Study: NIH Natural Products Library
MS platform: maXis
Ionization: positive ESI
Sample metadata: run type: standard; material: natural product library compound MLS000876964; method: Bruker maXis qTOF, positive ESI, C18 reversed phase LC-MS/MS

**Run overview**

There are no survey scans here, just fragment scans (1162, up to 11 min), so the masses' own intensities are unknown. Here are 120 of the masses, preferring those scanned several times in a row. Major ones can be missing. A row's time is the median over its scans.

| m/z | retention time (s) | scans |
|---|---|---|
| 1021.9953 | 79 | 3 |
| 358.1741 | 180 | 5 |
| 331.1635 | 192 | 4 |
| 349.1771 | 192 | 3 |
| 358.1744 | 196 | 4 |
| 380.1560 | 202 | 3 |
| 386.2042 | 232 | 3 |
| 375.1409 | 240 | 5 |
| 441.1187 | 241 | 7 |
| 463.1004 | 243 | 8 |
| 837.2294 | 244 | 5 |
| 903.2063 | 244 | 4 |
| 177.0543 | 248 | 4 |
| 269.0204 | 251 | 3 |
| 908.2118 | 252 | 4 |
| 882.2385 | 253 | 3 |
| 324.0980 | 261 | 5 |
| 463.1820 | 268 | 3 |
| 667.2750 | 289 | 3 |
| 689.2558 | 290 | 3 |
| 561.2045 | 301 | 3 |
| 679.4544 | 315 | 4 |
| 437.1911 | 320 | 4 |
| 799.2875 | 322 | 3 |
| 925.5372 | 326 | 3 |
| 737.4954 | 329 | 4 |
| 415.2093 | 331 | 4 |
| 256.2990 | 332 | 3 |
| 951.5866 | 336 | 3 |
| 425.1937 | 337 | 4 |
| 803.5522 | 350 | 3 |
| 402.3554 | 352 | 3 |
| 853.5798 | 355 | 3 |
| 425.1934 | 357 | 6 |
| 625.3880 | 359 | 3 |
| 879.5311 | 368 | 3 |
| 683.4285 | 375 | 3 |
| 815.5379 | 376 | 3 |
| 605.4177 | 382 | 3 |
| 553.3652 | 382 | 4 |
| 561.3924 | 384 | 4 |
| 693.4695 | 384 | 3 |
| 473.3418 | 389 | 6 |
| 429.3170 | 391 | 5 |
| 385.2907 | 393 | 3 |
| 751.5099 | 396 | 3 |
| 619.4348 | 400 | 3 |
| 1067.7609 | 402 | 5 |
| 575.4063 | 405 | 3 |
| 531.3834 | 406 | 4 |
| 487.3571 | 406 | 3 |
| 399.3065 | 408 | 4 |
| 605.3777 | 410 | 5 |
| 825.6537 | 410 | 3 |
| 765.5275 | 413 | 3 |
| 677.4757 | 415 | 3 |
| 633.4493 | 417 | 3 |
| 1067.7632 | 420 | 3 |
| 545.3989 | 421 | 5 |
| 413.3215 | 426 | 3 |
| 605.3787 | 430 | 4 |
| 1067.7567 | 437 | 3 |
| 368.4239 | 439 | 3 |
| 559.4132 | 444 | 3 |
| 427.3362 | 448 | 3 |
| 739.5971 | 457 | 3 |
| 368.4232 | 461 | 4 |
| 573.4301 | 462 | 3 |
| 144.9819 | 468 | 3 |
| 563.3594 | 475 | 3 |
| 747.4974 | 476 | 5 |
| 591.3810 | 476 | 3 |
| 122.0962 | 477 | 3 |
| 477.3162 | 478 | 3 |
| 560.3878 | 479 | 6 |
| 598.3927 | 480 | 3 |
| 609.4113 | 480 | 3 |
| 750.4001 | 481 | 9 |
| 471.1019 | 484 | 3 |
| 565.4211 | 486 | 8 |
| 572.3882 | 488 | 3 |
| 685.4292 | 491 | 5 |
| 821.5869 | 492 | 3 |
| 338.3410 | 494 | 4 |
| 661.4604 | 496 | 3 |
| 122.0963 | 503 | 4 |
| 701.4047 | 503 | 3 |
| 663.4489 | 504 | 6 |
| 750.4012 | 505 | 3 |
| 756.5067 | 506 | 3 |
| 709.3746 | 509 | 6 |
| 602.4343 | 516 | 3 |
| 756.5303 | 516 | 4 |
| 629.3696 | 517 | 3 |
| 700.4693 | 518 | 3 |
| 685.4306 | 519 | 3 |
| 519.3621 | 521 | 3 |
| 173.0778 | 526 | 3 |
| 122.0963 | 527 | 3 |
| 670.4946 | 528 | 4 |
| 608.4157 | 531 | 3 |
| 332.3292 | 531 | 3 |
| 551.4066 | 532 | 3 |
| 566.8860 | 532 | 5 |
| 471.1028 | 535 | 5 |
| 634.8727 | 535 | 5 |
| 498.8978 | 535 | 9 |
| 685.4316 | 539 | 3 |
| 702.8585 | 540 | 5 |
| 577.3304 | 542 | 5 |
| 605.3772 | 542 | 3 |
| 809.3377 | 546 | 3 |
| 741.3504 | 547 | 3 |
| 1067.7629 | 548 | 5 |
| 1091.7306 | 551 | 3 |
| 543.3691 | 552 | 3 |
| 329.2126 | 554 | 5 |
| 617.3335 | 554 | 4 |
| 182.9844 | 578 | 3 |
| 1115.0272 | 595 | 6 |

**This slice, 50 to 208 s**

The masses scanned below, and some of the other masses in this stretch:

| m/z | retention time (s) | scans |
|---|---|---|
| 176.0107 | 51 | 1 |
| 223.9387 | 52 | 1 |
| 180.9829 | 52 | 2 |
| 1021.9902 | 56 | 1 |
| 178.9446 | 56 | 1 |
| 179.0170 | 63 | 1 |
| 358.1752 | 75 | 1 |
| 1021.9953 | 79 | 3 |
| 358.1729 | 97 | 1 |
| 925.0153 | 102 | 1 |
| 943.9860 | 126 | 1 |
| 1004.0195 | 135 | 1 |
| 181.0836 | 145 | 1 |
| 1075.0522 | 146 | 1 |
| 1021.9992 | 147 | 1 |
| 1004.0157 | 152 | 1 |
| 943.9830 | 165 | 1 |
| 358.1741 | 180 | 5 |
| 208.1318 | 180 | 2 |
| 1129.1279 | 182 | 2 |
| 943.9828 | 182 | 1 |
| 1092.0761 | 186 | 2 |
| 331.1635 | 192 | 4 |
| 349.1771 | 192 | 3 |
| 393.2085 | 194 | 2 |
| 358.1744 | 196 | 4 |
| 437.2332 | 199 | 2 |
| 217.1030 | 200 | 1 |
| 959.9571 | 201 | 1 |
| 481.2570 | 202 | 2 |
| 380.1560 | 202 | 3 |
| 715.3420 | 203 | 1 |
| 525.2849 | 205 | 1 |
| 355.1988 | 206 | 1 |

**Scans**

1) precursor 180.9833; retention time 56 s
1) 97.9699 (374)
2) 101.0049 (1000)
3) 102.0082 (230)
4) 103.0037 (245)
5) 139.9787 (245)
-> Likely 5-amino-1,3,4-thiadiazole-2-sulfonamide, Nc1nnc(S(N)(=O)=O)s1 (C2H4N4O2S2, [M+H]+). Much of the strong signal is not assigned to this ion.

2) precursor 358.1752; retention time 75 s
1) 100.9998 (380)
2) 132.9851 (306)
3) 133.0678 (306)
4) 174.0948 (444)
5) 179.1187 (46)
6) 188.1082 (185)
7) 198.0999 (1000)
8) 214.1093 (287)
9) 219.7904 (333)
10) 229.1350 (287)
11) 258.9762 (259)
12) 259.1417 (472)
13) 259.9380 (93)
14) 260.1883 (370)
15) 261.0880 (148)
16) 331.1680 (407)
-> Likely DX-52-1, COc1cccc2c1C(CO)N1C(C#N)C3CC(C(=O)O)C(C1C2)N3C (C19H23N3O4, [M+H]+). Estimated probability 0.77.
Chance of each structure for C19H23N3O4 [M+H]+: DX-52-1, COc1cccc2c1C(CO)N1C(C#N)C3CC(C(=O)O)C(C1C2)N3C: 0.77 | something else: 0.23
Fragment ions: 331.1680 = C18H23N2O4+ (HCN lost) | 261.0880 = C13H13N2O4+ (C6H11N lost) | 229.1350 = C14H17N2O+ (C5H7NO3 lost) | 214.1093 = C10H16NO4+ (C9H8N2 lost) | 188.1082 = C12H14NO+ (C7H10N2O3 lost) | 179.1187 = C10H15N2O+ (C9H9NO3 lost) | 100.9998 = C2HN2O3+

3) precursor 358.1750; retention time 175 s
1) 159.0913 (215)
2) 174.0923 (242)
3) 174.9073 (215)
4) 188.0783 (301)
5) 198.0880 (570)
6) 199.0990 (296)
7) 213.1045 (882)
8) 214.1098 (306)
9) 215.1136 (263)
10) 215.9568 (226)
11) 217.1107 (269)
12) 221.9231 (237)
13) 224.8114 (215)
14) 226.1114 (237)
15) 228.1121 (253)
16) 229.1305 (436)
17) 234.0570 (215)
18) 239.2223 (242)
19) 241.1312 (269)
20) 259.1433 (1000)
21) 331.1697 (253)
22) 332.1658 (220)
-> Likely DX-52-1, COc1cccc2c1C(CO)N1C(C#N)C3CC(C(=O)O)C(C1C2)N3C (C19H23N3O4, [M+H]+). Estimated probability 0.82.
Chance of each structure for C19H23N3O4 [M+H]+: DX-52-1, COc1cccc2c1C(CO)N1C(C#N)C3CC(C(=O)O)C(C1C2)N3C: 0.82 | something else: 0.18
Fragment ions: 331.1697 = C18H23N2O4+ (HCN lost) | 259.1433 = C15H19N2O2+ (C4H5NO2 lost) | 228.1121 = C13H14N3O+ (C6H10O3 lost) | 213.1045 = C13H13N2O+ (C6H11NO3 lost) | 198.0880 = C8H12N3O3+ (C11H12O lost) | 174.0923 = C11H12NO+ (C8H12N2O3 lost) | 159.0913 = C10H11N2+ (C9H13NO4 lost)

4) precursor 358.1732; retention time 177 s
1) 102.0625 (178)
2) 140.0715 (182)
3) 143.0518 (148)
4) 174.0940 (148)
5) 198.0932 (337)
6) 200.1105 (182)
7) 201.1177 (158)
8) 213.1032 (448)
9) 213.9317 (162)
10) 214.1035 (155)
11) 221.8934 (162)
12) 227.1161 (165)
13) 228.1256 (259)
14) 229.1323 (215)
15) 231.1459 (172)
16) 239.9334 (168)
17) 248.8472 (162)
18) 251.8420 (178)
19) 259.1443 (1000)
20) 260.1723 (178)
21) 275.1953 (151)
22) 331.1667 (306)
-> Likely DX-52-1, COc1cccc2c1C(CO)N1C(C#N)C3CC(C(=O)O)C(C1C2)N3C (C19H23N3O4, [M+H]+). Estimated probability 0.83.
Chance of each structure for C19H23N3O4 [M+H]+: DX-52-1, COc1cccc2c1C(CO)N1C(C#N)C3CC(C(=O)O)C(C1C2)N3C: 0.83 | something else: 0.17
Fragment ions: 331.1667 = C18H23N2O4+ (HCN lost) | 259.1443 = C15H19N2O2+ (C4H5NO2 lost) | 229.1323 = C14H17N2O+ (C5H7NO3 lost) | 228.1256 = C11H18NO4+ (C8H6N2 lost) | 213.1032 = C13H13N2O+ (C6H11NO3 lost) | 198.0932 = C13H12NO+ (C6H12N2O3 lost) | 140.0715 = C7H10NO2+

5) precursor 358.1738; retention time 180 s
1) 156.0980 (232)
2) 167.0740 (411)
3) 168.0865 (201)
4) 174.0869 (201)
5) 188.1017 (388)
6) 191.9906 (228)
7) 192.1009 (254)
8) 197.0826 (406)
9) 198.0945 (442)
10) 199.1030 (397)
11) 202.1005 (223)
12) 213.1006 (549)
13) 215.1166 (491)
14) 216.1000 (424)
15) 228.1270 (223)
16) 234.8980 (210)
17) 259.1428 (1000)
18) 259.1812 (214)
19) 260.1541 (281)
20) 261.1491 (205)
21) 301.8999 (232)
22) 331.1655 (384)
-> Likely DX-52-1, COc1cccc2c1C(CO)N1C(C#N)C3CC(C(=O)O)C(C1C2)N3C or a close isomer (C19H23N3O4, [M+H]+). Estimated probability 0.75.
Chance of each structure for C19H23N3O4 [M+H]+: DX-52-1, COc1cccc2c1C(CO)N1C(C#N)C3CC(C(=O)O)C(C1C2)N3C: 0.43 | something else: 0.57
Fragment ions: 331.1655 = C18H23N2O4+ (HCN lost) | 259.1812 = C16H23N2O+ (C3HNO3 lost) | 259.1428 = C15H19N2O2+ (C4H5NO2 lost) | 215.1166 = C13H15N2O+ (C6H9NO3 lost) | 197.0826 = C10H13O4+ (C9H11N3 lost) | 192.1009 = C11H14NO2+ (C8H10N2O2 lost) | 188.1017 = C7H14N3O3+ (C12H10O lost) | 174.0869 = C6H12N3O3+ (C13H12O lost)

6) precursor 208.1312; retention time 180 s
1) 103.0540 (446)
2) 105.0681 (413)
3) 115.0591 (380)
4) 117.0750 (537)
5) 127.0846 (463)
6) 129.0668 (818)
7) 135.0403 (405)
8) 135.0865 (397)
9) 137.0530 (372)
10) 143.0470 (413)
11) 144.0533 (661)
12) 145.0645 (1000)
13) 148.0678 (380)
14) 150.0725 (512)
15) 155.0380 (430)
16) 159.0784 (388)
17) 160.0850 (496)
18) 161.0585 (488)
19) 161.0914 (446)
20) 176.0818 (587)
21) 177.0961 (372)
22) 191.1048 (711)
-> Tentative composition C12H18NO2+. Much of the strong signal is not assigned to this ion.

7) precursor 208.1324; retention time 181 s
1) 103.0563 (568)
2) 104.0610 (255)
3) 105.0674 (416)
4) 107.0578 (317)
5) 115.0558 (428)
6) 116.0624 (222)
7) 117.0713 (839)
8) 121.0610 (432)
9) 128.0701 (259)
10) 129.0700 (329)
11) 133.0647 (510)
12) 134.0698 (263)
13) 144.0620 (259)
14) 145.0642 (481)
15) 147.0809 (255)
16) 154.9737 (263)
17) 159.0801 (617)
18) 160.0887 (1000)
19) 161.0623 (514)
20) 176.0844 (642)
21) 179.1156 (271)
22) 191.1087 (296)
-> Ion formula C12H18NO2+; adduct and structure open. Estimated probability 1.00.
Fragment ions: 191.1087 = C12H15O2+ (NH3 lost) | 159.0801 = C11H11O+ | 147.0809 = C10H11O+ (C2H7NO lost) | 145.0642 = C10H9O+ | 133.0647 = C9H9O+ (C3H9NO lost) | 129.0700 = C10H9+ | 128.0701 = C6H10NO2+ (C6H8 lost) | 117.0713 = C9H9+ (C3H9NO2 lost) | 115.0558 = C9H7+ | 103.0563 = C8H7+ (C4H11NO2 lost)

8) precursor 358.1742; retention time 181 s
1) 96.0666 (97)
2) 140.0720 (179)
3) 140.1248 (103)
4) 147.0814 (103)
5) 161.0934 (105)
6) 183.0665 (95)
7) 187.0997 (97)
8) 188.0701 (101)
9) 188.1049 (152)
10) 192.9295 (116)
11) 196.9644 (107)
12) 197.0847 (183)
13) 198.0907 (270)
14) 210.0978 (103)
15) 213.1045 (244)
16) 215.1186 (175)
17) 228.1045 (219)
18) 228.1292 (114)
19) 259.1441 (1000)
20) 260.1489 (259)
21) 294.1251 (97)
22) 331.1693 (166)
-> Level 3: C19H23N3O4 | [M+H]+ | DX-52-1 or isomer | COc1cccc2c1C(CO)N1C(C#N)C3CC(C(=O)O)C(C1C2)N3C.
Fragment ions: 331.1693 = C18H23N2O4+ (HCN lost) | 259.1441 = C15H19N2O2+ (C4H5NO2 lost) | 228.1045 = C14H14NO2+ (C5H10N2O2 lost) | 215.1186 = C13H15N2O+ (C6H9NO3 lost) | 213.1045 = C13H13N2O+ (C6H11NO3 lost) | 198.0907 = C13H12NO+ (C6H12N2O3 lost) | 188.0701 = C11H10NO2+ (C8H14N2O2 lost) | 183.0665 = C9H11O4+ (C10H13N3 lost) | 147.0814 = C10H11O+ | 140.0720 = C7H10NO2+

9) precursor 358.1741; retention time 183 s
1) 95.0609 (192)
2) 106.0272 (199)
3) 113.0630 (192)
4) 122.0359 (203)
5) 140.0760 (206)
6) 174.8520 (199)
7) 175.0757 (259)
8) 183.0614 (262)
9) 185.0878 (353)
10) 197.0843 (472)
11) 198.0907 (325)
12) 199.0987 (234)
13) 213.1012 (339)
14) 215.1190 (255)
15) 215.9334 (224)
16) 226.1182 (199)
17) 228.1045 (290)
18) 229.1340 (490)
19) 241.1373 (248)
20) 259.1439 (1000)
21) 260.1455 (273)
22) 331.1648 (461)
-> Likely DX-52-1, COc1cccc2c1C(CO)N1C(C#N)C3CC(C(=O)O)C(C1C2)N3C (C19H23N3O4, [M+H]+). Estimated probability 0.82.
Chance of each structure for C19H23N3O4 [M+H]+: DX-52-1, COc1cccc2c1C(CO)N1C(C#N)C3CC(C(=O)O)C(C1C2)N3C: 0.82 | something else: 0.18
Fragment ions: 331.1648 = C18H23N2O4+ (HCN lost) | 259.1439 = C15H19N2O2+ (C4H5NO2 lost) | 229.1340 = C14H17N2O+ (C5H7NO3 lost) | 228.1045 = C14H14NO2+ (C5H10N2O2 lost) | 226.1182 = C10H16N3O3+ (C9H8O lost) | 215.1190 = C13H15N2O+ (C6H9NO3 lost) | 213.1012 = C13H13N2O+ (C6H11NO3 lost) | 199.0987 = C10H15O4+ (C9H9N3 lost) | 198.0907 = C13H12NO+ (C6H12N2O3 lost) | 175.0757 = C11H11O2+ (C8H13N3O2 lost) | 122.0359 = C5H4N3O+ | 95.0609 = C5H7N2+

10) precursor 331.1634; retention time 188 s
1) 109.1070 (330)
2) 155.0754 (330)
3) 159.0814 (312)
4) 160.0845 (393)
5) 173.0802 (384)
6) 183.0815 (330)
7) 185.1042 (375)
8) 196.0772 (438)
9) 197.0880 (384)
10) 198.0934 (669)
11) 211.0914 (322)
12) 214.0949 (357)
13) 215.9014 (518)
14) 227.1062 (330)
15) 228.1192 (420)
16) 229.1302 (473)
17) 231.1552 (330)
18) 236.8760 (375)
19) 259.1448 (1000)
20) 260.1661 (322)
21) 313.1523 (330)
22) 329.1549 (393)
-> Tentative composition C18H23N2O4+. Possibly formed in the source. Estimated probability 0.73.
Fragment ions: 313.1523 = C18H21N2O3+ (H2O lost) | 260.1661 = C16H22NO2+ (C2HNO2 lost) | 259.1448 = C15H19N2O2+ (C3H4O2 lost) | 227.1062 = C15H15O2+ (C3H8N2O2 lost) | 198.0934 = C13H12NO+ (C5H11NO3 lost) | 196.0772 = C13H10NO+ (C5H13NO3 lost) | 183.0815 = C13H11O+ (C5H12N2O3 lost) | 173.0802 = C8H13O4+ (C10H10N2 lost) | 159.0814 = C11H11O+ (C7H12N2O3 lost)

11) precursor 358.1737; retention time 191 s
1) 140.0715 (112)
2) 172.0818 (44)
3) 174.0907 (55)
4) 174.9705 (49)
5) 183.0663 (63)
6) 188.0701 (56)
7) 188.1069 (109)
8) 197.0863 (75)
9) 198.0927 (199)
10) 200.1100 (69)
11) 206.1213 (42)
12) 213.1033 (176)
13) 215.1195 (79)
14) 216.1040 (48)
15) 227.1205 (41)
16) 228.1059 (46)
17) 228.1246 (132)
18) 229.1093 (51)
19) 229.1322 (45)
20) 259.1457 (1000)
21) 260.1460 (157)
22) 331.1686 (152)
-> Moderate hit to DX-52-1, COc1cccc2c1C(CO)N1C(C#N)C3CC(C(=O)O)C(C1C2)N3C; C19H23N3O4 as [M+H]+. The formula is firmer than the structure.
Fragment ions: 331.1686 = C18H23N2O4+ (HCN lost) | 259.1457 = C15H19N2O2+ (C4H5NO2 lost) | 229.1322 = C14H17N2O+ (C5H7NO3 lost) | 228.1246 = C11H18NO4+ (C8H6N2 lost) | 227.1205 = C14H15N2O+ (C5H9NO3 lost) | 216.1040 = C13H14NO2+ (C6H10N2O2 lost) | 215.1195 = C13H15N2O+ (C6H9NO3 lost) | 213.1033 = C13H13N2O+ (C6H11NO3 lost) | 198.0927 = C13H12NO+ (C6H12N2O3 lost) | 188.1069 = C12H14NO+ (C7H10N2O3 lost) | 188.0701 = C11H10NO2+ (C8H14N2O2 lost) | 183.0663 = C9H11O4+ (C10H13N3 lost) | 174.0907 = C11H12NO+ (C8H12N2O3 lost) | 140.0715 = C7H10NO2+

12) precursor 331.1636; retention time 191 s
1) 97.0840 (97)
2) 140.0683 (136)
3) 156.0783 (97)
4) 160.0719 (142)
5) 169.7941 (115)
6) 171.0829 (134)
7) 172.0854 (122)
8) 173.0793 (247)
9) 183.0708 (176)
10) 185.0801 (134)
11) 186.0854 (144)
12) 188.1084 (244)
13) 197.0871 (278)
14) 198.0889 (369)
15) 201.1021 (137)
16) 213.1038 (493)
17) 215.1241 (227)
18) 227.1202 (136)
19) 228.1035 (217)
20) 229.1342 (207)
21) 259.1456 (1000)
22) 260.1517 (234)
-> Tentative composition C18H23N2O4+. Possibly formed in the source. Estimated probability 0.81.
Fragment ions: 259.1456 = C15H19N2O2+ (C3H4O2 lost) | 229.1342 = C14H17N2O+ (C4H6O3 lost) | 228.1035 = C14H14NO2+ (C4H9NO2 lost) | 227.1202 = C14H15N2O+ (C4H8O3 lost) | 213.1038 = C13H13N2O+ (C5H10O3 lost) | 201.1021 = C12H13N2O+ (C6H10O3 lost) | 188.1084 = C12H14NO+ (C6H9NO3 lost) | 185.0801 = C9H13O4+ (C9H10N2 lost) | 173.0793 = C8H13O4+ (C10H10N2 lost) | 171.0829 = C12H11O+ (C6H12N2O3 lost)

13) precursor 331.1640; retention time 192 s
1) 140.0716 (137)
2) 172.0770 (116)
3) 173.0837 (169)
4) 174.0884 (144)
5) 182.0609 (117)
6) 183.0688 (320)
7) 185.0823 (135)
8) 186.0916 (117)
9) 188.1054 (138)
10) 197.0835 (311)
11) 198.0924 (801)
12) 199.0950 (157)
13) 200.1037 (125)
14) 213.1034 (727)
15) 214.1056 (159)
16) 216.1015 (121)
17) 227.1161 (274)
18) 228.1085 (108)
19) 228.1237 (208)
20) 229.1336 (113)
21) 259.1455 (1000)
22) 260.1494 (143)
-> Tentative composition C18H23N2O4+. Possibly formed in the source. Estimated probability 0.70.
Fragment ions: 259.1455 = C15H19N2O2+ (C3H4O2 lost) | 229.1336 = C14H17N2O+ (C4H6O3 lost) | 228.1237 = C11H18NO4+ (C7H5N lost) | 216.1015 = C13H14NO2+ (C5H9NO2 lost) | 213.1034 = C13H13N2O+ (C5H10O3 lost) | 198.0924 = C13H12NO+ (C5H11NO3 lost) | 186.0916 = C12H12NO+ (C6H11NO3 lost) | 185.0823 = C9H13O4+ (C9H10N2 lost) | 182.0609 = C12H8NO+ (C6H15NO3 lost) | 172.0770 = C11H10NO+ (C7H13NO3 lost) | 140.0716 = C7H10NO2+ (C11H13NO2 lost)

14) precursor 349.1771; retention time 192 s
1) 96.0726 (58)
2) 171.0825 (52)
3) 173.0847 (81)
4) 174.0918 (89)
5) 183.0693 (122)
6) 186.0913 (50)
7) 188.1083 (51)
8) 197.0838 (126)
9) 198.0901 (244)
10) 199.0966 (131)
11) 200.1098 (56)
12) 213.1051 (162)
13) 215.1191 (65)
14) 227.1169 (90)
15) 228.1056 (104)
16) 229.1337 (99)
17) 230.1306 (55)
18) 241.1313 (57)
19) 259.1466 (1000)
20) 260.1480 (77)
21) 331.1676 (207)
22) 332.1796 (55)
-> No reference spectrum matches. Formula candidates: C15H29N2O5S+ 0.34; C18H25N2O5+ 0.26. Precursor loses H2O to 331.1676.

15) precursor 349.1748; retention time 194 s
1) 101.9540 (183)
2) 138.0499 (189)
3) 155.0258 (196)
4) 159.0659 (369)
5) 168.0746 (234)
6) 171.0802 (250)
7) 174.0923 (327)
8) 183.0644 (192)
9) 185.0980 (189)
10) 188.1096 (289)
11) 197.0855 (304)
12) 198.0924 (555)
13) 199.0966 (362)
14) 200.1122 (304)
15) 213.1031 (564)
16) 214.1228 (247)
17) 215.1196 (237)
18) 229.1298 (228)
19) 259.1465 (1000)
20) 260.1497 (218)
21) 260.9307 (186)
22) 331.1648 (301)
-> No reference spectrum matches. Formula candidates: C18H25N2O5+ 0.75. If right, neutral C18H24N2O5, [M+H]+. If C18H25N2O5+: assigned ions: 331.1648 C18H23N2O4+, 259.1465 C15H19N2O2+, 215.1196 C13H15N2O+, 214.1228 C14H16NO+, 213.1031 C13H13N2O+, 199.0966 C10H15O4+, 198.0924 C13H12NO+, 188.1096 C12H14NO+, 185.0980 C13H13O+, 183.0644 C9H11O4+, 174.0923 C11H12NO+, 171.0802 C12H11O+, 159.0659 C7H11O4+. Precursor loses H2O to 331.1648.

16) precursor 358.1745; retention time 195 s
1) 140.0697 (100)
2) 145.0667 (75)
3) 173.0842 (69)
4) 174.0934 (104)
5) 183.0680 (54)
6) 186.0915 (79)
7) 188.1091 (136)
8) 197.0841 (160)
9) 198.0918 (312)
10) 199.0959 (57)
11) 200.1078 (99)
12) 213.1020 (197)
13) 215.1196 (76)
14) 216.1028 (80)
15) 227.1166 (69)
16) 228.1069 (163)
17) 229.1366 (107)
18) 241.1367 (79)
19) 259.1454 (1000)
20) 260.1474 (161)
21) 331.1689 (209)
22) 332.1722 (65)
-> Neutral formula C19H23N3O4 ([M+H]+); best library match DX-52-1, SMILES COc1cccc2c1C(CO)N1C(C#N)C3CC(C(=O)O)C(C1C2)N3C. Class: Organoheterocyclic compounds / Tetrahydroisoquinolines.
Fragment ions: 331.1689 = C18H23N2O4+ (HCN lost) | 259.1454 = C15H19N2O2+ (C4H5NO2 lost) | 241.1367 = C15H17N2O+ (C4H7NO3 lost) | 229.1366 = C14H17N2O+ (C5H7NO3 lost) | 227.1166 = C14H15N2O+ (C5H9NO3 lost) | 216.1028 = C13H14NO2+ (C6H10N2O2 lost) | 215.1196 = C13H15N2O+ (C6H9NO3 lost) | 213.1020 = C13H13N2O+ (C6H11NO3 lost) | 200.1078 = C13H14NO+ (C6H10N2O3 lost) | 198.0918 = C13H12NO+ (C6H12N2O3 lost) | 188.1091 = C12H14NO+ (C7H10N2O3 lost) | 186.0915 = C12H12NO+ (C7H12N2O3 lost) | 174.0934 = C11H12NO+ (C8H12N2O3 lost) | 140.0697 = C7H10NO2+

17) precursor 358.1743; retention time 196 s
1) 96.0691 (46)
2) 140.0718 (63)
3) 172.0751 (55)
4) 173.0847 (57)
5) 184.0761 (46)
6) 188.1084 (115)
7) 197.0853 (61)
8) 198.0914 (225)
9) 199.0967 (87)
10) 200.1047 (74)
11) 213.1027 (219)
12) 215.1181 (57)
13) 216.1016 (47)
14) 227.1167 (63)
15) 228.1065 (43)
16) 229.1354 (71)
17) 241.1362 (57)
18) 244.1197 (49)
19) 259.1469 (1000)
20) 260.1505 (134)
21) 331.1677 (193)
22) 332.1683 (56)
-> Level 2: DX-52-1 | C19H23N3O4 | [M+H]+ | COc1cccc2c1C(CO)N1C(C#N)C3CC(C(=O)O)C(C1C2)N3C.
Fragment ions: 331.1677 = C18H23N2O4+ (HCN lost) | 259.1469 = C15H19N2O2+ (C4H5NO2 lost) | 241.1362 = C15H17N2O+ (C4H7NO3 lost) | 229.1354 = C14H17N2O+ (C5H7NO3 lost) | 227.1167 = C14H15N2O+ (C5H9NO3 lost) | 216.1016 = C13H14NO2+ (C6H10N2O2 lost) | 215.1181 = C13H15N2O+ (C6H9NO3 lost) | 213.1027 = C13H13N2O+ (C6H11NO3 lost) | 200.1047 = C8H14N3O3+ (C11H10O lost) | 198.0914 = C13H12NO+ (C6H12N2O3 lost) | 188.1084 = C12H14NO+ (C7H10N2O3 lost) | 184.0761 = C12H10NO+ (C7H14N2O3 lost) | 172.0751 = C11H10NO+ (C8H14N2O3 lost) | 140.0718 = C7H10NO2+

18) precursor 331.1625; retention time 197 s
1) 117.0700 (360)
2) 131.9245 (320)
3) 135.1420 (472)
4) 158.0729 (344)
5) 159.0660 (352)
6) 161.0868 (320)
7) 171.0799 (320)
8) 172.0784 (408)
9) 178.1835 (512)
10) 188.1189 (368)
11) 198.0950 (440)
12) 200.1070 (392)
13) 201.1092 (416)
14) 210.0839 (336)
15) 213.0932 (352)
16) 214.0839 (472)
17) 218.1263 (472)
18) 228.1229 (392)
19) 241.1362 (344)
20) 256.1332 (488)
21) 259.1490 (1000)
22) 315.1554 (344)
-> Tentative composition C18H23N2O4+. Possibly formed in the source. Much of the strong signal is not assigned to this ion.

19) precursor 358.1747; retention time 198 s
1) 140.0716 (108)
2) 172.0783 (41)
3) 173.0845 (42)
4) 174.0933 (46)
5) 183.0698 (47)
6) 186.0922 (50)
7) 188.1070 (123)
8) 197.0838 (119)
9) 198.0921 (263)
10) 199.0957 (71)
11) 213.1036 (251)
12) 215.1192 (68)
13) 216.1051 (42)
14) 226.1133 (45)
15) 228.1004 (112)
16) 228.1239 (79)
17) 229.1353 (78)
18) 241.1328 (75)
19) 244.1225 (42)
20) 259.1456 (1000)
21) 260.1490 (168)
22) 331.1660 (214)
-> [M+H]+, C19H23N3O4, COc1cccc2c1C(CO)N1C(C#N)C3CC(C(=O)O)C(C1C2)N3C, DX-52-1 [level 2]. (Tetrahydroisoquinolines).
Fragment ions: 331.1660 = C18H23N2O4+ (HCN lost) | 259.1456 = C15H19N2O2+ (C4H5NO2 lost) | 241.1328 = C15H17N2O+ (C4H7NO3 lost) | 229.1353 = C14H17N2O+ (C5H7NO3 lost) | 228.1239 = C11H18NO4+ (C8H6N2 lost) | 216.1051 = C13H14NO2+ (C6H10N2O2 lost) | 215.1192 = C13H15N2O+ (C6H9NO3 lost) | 213.1036 = C13H13N2O+ (C6H11NO3 lost) | 198.0921 = C13H12NO+ (C6H12N2O3 lost) | 188.1070 = C12H14NO+ (C7H10N2O3 lost) | 186.0922 = C12H12NO+ (C7H12N2O3 lost) | 174.0933 = C11H12NO+ (C8H12N2O3 lost) | 140.0716 = C7H10NO2+

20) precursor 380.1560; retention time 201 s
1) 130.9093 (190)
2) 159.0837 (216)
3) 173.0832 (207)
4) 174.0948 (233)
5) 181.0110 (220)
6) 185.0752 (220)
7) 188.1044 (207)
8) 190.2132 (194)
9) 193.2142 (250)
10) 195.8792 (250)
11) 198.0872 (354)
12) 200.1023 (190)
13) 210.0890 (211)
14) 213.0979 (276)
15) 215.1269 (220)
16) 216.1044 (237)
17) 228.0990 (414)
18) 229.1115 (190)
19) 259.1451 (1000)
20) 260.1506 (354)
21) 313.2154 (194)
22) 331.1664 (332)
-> Likely DX-52-1, COc1cccc2c1C(CO)N1C(C#N)C3CC(C(=O)O)C(C1C2)N3C (C19H23N3O4, [M+Na]+). Estimated probability 0.82.
Chance of each structure for C19H23N3O4 [M+Na]+: DX-52-1, COc1cccc2c1C(CO)N1C(C#N)C3CC(C(=O)O)C(C1C2)N3C: 0.82 | something else: 0.18
Fragment ions: 331.1664 = C18H23N2O4+ (CNNa lost) | 216.1044 = C13H14NO2+ (C6H9N2NaO2 lost) | 173.0832 = C8H13O4+

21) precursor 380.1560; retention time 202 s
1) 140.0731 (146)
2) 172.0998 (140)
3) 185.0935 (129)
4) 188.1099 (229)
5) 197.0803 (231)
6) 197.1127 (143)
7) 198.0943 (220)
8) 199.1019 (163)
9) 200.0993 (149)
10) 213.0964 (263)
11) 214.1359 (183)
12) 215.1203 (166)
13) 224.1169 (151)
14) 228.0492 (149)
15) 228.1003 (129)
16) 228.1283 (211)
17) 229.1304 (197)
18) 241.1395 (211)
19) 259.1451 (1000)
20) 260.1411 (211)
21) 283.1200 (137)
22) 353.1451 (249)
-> Tentatively DX-52-1, COc1cccc2c1C(CO)N1C(C#N)C3CC(C(=O)O)C(C1C2)N3C (C19H23N3O4, [M+Na]+). Estimated probability 0.60.
Chance of each structure for C19H23N3O4 [M+Na]+: DX-52-1, COc1cccc2c1C(CO)N1C(C#N)C3CC(C(=O)O)C(C1C2)N3C: 0.60 | something else: 0.40
Fragment ions: 353.1451 = C18H22N2NaO4+ (HCN lost) | 229.1304 = C12H18N2NaO+ (C7H5NO3 lost) | 215.1203 = C13H15N2O+ (C6H8NNaO3 lost) | 200.0993 = C6H15N3NaO3+ (C13H8O lost) | 198.0943 = C13H12NO+ (C6H11N2NaO3 lost)

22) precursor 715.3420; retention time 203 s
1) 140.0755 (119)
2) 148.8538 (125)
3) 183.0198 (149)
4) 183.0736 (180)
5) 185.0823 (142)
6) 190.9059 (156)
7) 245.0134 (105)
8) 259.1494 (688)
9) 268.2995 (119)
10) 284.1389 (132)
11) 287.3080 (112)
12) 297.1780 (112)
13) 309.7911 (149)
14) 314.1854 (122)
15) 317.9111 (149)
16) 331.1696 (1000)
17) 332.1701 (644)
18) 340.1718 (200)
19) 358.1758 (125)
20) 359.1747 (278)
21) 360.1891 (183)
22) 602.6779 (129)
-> Comes out with scan 20, and together they fit one molecule, C19H23N3O4, as [M+Na]+ there and [2M+H]+ here. Tentatively DX-52-1, COc1cccc2c1C(CO)N1C(C#N)C3CC(C(=O)O)C(C1C2)N3C (C19H23N3O4, [2M+H]+). This ion alone may not settle the call. Estimated probability 0.53.
Fragment ions: 297.1780 = C10H25N4O6+ | 245.0134 = C6H5N4O7+

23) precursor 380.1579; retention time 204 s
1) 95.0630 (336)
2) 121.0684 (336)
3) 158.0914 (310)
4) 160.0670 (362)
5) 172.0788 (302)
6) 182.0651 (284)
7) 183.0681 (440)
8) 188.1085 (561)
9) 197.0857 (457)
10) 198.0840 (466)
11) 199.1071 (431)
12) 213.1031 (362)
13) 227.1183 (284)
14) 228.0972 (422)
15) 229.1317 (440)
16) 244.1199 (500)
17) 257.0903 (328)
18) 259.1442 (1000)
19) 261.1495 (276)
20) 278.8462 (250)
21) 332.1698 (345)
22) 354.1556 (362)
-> Likely DX-52-1, COc1cccc2c1C(CO)N1C(C#N)C3CC(C(=O)O)C(C1C2)N3C (C19H23N3O4, [M+Na]+). Estimated probability 0.83.
Chance of each structure for C19H23N3O4 [M+Na]+: DX-52-1, COc1cccc2c1C(CO)N1C(C#N)C3CC(C(=O)O)C(C1C2)N3C: 0.83 | something else: 0.17
Fragment ions: 213.1031 = C13H13N2O+ (C6H10NNaO3 lost) | 198.0840 = C6H13N3NaO3+ (C13H10O lost) | 188.1085 = C12H14NO+ (C7H9N2NaO3 lost)

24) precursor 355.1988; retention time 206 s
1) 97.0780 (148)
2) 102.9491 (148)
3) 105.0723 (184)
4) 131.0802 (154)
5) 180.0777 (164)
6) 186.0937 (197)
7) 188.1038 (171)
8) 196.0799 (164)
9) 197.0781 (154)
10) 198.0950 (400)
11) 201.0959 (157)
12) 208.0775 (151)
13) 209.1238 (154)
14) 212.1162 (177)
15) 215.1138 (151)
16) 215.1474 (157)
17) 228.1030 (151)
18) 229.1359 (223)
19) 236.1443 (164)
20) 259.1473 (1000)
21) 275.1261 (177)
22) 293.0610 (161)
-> Tentative composition C21H27N2O3+. A better scan would help confirm this. Estimated probability 0.70.
Fragment ions: 236.1443 = C17H18N+ (C4H9NO3 lost) | 229.1359 = C14H17N2O+ (C7H10O2 lost) | 228.1030 = C14H14NO2+ (C7H13NO lost) | 208.0775 = C14H10NO+ (C7H17NO2 lost) | 186.0937 = C12H12NO+ (C9H15NO2 lost) | 131.0802 = C5H11N2O2+ | 97.0780 = C5H9N2+

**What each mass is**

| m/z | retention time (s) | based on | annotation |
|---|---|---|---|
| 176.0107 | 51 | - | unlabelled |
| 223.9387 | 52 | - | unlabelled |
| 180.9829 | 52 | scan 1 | likely 5-amino-1,3,4-thiadiazole-2-sulfonamide, C2H4N4O2S2 [M+H]+ (the spectrum may be mixed) |
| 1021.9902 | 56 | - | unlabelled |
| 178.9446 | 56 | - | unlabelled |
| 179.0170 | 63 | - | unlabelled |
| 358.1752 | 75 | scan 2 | likely DX-52-1, C19H23N3O4 [M+H]+ |
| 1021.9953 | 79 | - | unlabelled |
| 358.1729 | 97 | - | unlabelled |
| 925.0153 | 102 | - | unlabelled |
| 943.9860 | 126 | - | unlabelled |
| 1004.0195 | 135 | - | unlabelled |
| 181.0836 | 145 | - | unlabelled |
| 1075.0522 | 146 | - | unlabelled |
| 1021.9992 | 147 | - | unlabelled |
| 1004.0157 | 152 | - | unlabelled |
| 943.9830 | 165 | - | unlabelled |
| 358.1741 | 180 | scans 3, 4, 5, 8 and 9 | likely DX-52-1, C19H23N3O4 [M+H]+ |
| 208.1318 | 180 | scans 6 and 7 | tentatively C12H18NO2+ (the spectrum may be mixed) |
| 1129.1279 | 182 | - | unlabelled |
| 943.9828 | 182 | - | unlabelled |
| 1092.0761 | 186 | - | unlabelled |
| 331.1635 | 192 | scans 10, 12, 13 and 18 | tentatively C18H23N2O4+ |
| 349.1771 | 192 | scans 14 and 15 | unlabelled |
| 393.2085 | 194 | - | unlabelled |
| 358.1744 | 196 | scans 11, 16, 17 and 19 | putatively DX-52-1, C19H23N3O4 [M+H]+ |
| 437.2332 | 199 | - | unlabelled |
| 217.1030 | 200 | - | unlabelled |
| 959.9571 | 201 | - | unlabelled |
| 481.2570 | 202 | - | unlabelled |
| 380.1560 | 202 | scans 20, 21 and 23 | likely DX-52-1, C19H23N3O4 [M+Na]+ |
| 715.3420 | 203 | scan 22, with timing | probably [2M+H]+ of the molecule that gives 380.1560 (likely DX-52-1) |
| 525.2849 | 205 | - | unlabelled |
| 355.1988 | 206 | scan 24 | tentatively C21H27N2O3+ |

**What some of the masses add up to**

- At 202 s, 2 masses probably come from one molecule, likely DX-52-1 (C19H23N3O4): 380.1560 [M+Na]+ and 715.3420 [2M+H]+.